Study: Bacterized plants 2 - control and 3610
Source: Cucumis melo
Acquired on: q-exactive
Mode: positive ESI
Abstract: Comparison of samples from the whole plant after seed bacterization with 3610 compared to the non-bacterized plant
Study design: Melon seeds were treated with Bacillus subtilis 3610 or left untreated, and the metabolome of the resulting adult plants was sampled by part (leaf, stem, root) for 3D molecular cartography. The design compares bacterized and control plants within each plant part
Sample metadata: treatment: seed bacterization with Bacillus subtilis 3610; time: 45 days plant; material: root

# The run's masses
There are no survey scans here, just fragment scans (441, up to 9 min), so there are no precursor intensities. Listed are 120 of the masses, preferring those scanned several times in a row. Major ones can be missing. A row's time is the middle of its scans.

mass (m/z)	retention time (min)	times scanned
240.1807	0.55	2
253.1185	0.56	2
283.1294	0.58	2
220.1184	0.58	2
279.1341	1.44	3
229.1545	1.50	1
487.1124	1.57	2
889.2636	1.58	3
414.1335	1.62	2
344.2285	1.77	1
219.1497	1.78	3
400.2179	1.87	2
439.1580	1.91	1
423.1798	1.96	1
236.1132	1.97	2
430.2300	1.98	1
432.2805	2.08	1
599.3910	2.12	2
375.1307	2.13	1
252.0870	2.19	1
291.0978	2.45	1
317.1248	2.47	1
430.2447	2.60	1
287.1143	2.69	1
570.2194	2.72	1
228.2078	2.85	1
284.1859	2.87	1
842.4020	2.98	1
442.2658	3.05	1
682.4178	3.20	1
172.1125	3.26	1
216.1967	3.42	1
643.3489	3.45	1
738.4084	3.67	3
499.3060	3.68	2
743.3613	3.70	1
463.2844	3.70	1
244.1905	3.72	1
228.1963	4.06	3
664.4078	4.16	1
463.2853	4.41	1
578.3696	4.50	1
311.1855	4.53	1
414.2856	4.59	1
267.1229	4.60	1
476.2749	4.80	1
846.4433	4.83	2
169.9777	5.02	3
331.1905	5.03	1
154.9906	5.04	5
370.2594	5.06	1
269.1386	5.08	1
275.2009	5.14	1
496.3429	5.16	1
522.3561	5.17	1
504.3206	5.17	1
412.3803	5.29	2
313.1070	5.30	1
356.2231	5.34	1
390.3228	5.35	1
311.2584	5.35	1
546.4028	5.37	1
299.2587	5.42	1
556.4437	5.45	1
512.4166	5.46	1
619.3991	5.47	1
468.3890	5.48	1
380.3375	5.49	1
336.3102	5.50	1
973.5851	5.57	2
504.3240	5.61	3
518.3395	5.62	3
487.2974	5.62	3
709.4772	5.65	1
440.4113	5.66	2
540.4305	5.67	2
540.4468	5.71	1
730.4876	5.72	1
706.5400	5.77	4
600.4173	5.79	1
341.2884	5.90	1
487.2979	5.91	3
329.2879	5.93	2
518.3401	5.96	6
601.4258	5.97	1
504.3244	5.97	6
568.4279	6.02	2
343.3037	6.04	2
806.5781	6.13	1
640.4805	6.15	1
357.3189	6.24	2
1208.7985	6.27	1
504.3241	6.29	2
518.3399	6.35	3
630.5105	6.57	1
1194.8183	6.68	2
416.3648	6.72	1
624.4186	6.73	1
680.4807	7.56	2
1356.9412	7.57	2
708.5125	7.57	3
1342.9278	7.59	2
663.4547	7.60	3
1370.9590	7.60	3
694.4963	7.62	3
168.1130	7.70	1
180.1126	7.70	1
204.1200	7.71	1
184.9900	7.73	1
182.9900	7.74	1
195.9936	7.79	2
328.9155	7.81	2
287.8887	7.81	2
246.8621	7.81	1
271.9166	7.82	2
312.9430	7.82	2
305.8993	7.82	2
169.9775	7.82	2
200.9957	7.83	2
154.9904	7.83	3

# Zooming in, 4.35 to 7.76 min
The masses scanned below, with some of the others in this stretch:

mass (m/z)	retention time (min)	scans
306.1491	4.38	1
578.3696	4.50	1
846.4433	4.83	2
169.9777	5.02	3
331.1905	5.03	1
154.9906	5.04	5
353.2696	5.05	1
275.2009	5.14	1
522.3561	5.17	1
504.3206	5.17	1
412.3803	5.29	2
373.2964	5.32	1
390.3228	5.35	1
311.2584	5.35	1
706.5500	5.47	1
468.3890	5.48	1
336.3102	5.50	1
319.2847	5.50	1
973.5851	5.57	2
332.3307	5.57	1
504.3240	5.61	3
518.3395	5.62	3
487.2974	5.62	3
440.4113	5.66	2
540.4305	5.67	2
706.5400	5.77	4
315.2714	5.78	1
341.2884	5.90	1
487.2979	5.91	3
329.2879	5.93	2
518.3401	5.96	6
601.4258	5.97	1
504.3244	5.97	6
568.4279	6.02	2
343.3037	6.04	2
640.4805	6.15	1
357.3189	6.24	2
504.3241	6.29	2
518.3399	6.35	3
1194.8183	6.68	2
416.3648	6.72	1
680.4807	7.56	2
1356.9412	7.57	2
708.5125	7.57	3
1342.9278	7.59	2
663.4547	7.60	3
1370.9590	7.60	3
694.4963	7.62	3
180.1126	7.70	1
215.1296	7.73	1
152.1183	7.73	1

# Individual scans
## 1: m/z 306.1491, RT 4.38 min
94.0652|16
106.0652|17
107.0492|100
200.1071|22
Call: Tentatively 2-[[N-[(2-hydroxyphenyl)methyl]anilino]methyl]phenol, Oc1ccccc1CN(Cc1ccccc1O)c1ccccc1 (C20H19NO2, [M+H]+). (p = 0.65). Class: Benzene and substituted derivatives.
Ranked candidates for C20H19NO2 [M+H]+: 2-[[N-[(2-hydroxyphenyl)methyl]anilino]methyl]phenol, Oc1ccccc1CN(Cc1ccccc1O)c1ccccc1: 65%; none of these: 35%

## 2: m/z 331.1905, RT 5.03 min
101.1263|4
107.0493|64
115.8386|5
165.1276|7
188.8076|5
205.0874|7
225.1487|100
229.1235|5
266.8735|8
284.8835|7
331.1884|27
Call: Tentative composition C20H27O4+. (p = 0.53)

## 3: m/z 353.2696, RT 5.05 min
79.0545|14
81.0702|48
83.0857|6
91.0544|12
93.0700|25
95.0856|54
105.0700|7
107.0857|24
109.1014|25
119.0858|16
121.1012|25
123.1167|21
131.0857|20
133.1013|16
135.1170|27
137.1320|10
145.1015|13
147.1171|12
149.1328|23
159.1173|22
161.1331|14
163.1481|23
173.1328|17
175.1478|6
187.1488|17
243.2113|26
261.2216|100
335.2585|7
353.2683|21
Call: Fragment formulas: 261.2216 C18H29O+, 95.0856 C7H11+, 81.0702 C6H9+. A weak lead: MG 18:3, C21H36O4, [M+H]+. (p = 0.57)

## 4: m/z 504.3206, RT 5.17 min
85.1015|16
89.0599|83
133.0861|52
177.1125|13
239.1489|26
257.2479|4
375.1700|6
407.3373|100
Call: Likely C12-alkyl-5-ethoxy-sulfate, CCCCCCCCCCCCOCCOCCOCCOCCOCCOS(=O)(=O)O or a close isomer (C22H46O9S, [M+NH4]+). (p = 0.74) Class: Organic sulfuric acids and derivatives.

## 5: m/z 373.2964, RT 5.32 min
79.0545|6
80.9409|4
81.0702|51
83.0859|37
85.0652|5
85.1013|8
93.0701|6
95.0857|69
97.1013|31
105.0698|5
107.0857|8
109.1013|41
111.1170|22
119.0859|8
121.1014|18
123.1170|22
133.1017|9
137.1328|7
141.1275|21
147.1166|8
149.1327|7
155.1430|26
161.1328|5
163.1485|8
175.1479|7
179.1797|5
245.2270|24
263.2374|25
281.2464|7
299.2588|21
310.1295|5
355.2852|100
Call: Losses from the precursor: H2O to 355.2852. A weak lead: MG 18:1;O, C21H40O5, [M+H]+. (p = 0.69)

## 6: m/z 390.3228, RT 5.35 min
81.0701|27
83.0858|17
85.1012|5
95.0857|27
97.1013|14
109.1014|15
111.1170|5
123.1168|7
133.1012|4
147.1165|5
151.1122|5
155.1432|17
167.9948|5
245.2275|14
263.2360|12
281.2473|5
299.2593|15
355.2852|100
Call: Comes out with scan 5, and together they fit one molecule, C21H40O5, as [M+H]+ there and [M+NH4]+ here. Losses from the precursor: H2O + NH3 to 355.2852, C3H9NO2 to 299.2593. Probably MG 18:1;O, C21H40O5, as [M+NH4]+. (p = 0.73)

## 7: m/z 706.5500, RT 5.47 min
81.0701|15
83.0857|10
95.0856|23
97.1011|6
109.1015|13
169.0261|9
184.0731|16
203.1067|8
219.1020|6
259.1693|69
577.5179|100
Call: Low-mass fragments fit 109.1015 C8H13+, 97.1011 C7H13+, 95.0856 C7H11+, 83.0857 C6H11+, 81.0701 C6H9+. Ranked ion formulas (unconfirmed): C37H77N3O7P+, score 0.48; C38H76NO10+, score 0.14. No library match.

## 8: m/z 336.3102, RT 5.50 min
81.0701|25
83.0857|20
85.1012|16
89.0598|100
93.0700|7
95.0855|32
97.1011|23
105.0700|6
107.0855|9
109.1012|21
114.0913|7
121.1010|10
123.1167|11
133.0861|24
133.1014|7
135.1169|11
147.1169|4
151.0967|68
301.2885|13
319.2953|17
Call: Likely Triethylene Glycol Monododecyl Ether, CCCCCCCCCCCCOCCOCCOCCO or a close isomer (C18H38O4, [M+NH4]+). (p = 0.78) Class: Organooxygen compounds.

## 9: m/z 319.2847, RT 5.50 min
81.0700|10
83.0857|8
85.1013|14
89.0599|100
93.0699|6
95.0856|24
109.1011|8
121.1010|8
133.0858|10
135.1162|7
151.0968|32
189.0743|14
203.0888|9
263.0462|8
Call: Appears at about the same time as scan 8, and together they fit one molecule, C18H38O4, as [M+NH4]+ there and [M+H]+ here. [M+H]+ of C18H38O4; a weak lead is Triethylene Glycol Monododecyl Ether, CCCCCCCCCCCCOCCOCCOCCO or something close to it. (p = 0.50).
Ranked candidates for C18H38O4 [M+H]+: Triethylene Glycol Monododecyl Ether, CCCCCCCCCCCCOCCOCCOCCO: 21%; none of these: 79%

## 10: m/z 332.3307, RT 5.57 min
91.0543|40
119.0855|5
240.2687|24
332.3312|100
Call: [M]+ of C23H42N; a weak lead is Benzyl-dimethyl-tetradecylammonium, CCCCCCCCCCCCCC[N+](C)(C)Cc1ccccc1 or something close to it. (p = 0.66) Class: Benzene and substituted derivatives.

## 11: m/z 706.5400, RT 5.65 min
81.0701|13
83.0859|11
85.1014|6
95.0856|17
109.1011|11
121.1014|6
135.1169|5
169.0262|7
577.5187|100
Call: C38H77NO8P+; most likely C38H73O8P as [M+NH4]+. No structure assigned. (p = 0.76)

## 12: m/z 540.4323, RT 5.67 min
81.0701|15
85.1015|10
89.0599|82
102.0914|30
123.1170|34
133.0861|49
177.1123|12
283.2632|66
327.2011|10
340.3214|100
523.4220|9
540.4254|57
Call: Low-mass fragments fit 133.0861 C6H13O3+, 123.1170 C9H15+, 102.0914 C5H12NO+, 89.0599 C4H9O2+, 81.0701 C6H9+. Commonly read as 133.0861 (polyethylene glycol unit), 89.0599 (polyethylene glycol unit), though other structures fit. No formula scored well. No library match.

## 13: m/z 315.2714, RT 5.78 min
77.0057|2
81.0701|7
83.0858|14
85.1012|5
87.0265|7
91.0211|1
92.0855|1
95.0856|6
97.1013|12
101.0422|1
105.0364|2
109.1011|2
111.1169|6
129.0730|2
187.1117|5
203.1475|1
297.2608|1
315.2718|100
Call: Peaks explained: 97.1013 C7H13+, 87.0265 C4H7S+, 83.0858 C6H11+. C19H39OS+; most likely C19H38OS as [M+H]+. No structure assigned. (p = 0.75)

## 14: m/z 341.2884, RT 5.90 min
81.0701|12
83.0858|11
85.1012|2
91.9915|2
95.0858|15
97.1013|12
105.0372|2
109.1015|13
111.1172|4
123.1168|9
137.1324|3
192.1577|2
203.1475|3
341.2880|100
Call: Ranked ion formulas (unconfirmed): C21H41OS+, score 0.53. Assuming C21H41OS+: assigned ions: 109.1015 C8H13+, 95.0858 C7H11+, 81.0701 C6H9+. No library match.

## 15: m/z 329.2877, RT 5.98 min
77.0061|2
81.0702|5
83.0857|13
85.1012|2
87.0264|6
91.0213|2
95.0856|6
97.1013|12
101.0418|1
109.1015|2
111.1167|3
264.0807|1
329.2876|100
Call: Fragments: 97.1013 C7H13+, 95.0856 C7H11+, 87.0264 C4H7S+, 83.0857 C6H11+. C20H41OS+; most likely C20H40OS as [M+H]+. No structure assigned. (p = 0.74)

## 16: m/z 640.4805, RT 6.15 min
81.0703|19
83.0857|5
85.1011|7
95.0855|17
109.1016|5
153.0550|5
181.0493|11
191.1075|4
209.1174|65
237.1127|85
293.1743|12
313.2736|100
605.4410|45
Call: Losses from the precursor: H2O + NH3 to 605.4410. Low-mass fragments fit 109.1016 C8H13+, 95.0855 C7H11+, 85.1011 C6H13+, 81.0703 C6H9+. Ranked ion formulas (unconfirmed): C36H66NO8+, score 0.55. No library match.

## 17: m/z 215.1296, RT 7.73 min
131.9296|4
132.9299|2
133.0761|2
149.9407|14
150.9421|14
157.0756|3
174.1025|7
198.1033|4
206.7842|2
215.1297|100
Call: Losses from the precursor: NH3 to 198.1033. Low-mass fragments fit 174.1025 C10H12N3+, 157.0756 C10H9N2+, 133.0761 C8H9N2+. No formula scored well. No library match.

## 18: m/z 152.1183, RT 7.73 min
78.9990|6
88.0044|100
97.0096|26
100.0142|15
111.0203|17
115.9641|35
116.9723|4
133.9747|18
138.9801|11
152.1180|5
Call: Tentative composition C8H14N3+. The call may need more than this one scan. Some main peaks are unassigned, so the spectrum may be mixed.

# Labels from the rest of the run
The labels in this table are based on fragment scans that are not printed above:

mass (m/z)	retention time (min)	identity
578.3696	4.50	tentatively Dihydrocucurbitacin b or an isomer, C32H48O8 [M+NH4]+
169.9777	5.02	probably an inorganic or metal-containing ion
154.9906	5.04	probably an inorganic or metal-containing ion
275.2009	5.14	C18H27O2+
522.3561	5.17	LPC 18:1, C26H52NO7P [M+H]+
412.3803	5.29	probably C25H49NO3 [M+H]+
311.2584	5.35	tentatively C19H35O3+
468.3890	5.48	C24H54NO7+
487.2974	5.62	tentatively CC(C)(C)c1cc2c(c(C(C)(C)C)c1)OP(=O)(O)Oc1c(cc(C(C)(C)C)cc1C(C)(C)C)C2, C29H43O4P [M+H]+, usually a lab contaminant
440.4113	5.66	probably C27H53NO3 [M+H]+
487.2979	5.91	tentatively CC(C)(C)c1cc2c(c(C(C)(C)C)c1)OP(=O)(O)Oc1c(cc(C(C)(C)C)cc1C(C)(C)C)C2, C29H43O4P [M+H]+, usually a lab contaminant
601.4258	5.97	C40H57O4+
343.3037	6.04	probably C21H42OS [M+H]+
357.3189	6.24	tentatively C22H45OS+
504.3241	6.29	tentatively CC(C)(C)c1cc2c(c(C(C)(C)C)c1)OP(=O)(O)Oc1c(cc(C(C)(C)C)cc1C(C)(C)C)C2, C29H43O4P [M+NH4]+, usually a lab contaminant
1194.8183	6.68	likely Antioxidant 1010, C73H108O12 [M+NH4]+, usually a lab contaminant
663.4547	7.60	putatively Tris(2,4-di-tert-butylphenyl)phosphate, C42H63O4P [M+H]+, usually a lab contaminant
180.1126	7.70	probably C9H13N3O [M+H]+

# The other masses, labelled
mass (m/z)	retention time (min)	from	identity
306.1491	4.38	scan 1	tentatively 2-[[N-[(2-hydroxyphenyl)methyl]anilino]methyl]phenol, C20H19NO2 [M+H]+
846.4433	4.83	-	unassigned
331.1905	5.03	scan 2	tentatively C20H27O4+
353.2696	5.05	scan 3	tentatively MG 18:3, C21H36O4 [M+H]+
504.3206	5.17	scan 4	likely C12-alkyl-5-ethoxy-sulfate or an isomer, C22H46O9S [M+NH4]+, usually a lab contaminant
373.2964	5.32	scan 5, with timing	probably [M+H]+ of the molecule that gives 390.3228 (likely MG 18:1;O)
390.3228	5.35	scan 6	likely MG 18:1;O, C21H40O5 [M+NH4]+
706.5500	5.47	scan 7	unassigned
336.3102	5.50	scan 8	likely Triethylene Glycol Monododecyl Ether or an isomer, C18H38O4 [M+NH4]+, usually a lab contaminant
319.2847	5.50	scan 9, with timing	probably [M+H]+ of the molecule that gives 336.3102 (likely Triethylene Glycol Monododecyl Ether or an isomer), usually a lab contaminant
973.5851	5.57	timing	probably [2M+H]+ of the molecule that gives 487.2974 (C29H43O4P), usually a lab contaminant
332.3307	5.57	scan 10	tentatively Benzyl-dimethyl-tetradecylammonium or an isomer, C23H42N [M]+, usually a lab contaminant
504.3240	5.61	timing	probably [M+NH4]+ of the molecule that gives 487.2974 (C29H43O4P), usually a lab contaminant
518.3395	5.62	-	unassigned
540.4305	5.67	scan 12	unassigned
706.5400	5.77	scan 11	probably C38H73O8P [M+NH4]+
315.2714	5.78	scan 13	probably C19H38OS [M+H]+
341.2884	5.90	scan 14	unassigned
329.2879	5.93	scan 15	probably C20H40OS [M+H]+
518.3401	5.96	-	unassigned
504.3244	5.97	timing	probably [M+NH4]+ of the molecule that gives 487.2979 (C29H43O4P), usually a lab contaminant
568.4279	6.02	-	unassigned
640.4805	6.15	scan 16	unassigned
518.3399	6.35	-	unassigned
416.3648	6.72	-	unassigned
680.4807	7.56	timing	probably [M+NH4]+ of the molecule that gives 663.4547 (putatively Tris(2,4-di-tert-butylphenyl)phosphate), usually a lab contaminant
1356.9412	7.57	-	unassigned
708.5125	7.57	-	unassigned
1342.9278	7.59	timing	probably [2M+NH4]+ of the molecule that gives 663.4547 (putatively Tris(2,4-di-tert-butylphenyl)phosphate), usually a lab contaminant
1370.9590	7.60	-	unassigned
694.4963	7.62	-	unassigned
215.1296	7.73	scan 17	unassigned
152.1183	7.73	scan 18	tentatively C8H14N3+ (the spectrum may be mixed)

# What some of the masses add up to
- At 5.35 min, 2 masses probably come from one molecule, likely MG 18:1;O (C21H40O5): 390.3228 [M+NH4]+ and 373.2964 [M+H]+.
- At 5.50 min, 2 masses probably come from one molecule, likely Triethylene Glycol Monododecyl Ether or an isomer (C18H38O4), usually a lab contaminant: 336.3102 [M+NH4]+ and 319.2847 [M+H]+.
- At 5.62 min, 3 masses probably come from one molecule, tentatively CC(C)(C)c1cc2c(c(C(C)(C)C)c1)OP(=O)(O)Oc1c(cc(C(C)(C)C)cc1C(C)(C)C)C2 (C29H43O4P), usually a lab contaminant: 487.2974 [M+H]+, 504.3240 [M+NH4]+ and 973.5851 [2M+H]+.
- At 5.91 min, 2 masses probably come from one molecule, tentatively CC(C)(C)c1cc2c(c(C(C)(C)C)c1)OP(=O)(O)Oc1c(cc(C(C)(C)C)cc1C(C)(C)C)C2 (C29H43O4P), usually a lab contaminant: 487.2979 [M+H]+ and 504.3244 [M+NH4]+.
- At 7.60 min, 3 masses probably come from one molecule, putatively Tris(2,4-di-tert-butylphenyl)phosphate (C42H63O4P), usually a lab contaminant: 663.4547 [M+H]+, 680.4807 [M+NH4]+ and 1342.9278 [2M+NH4]+.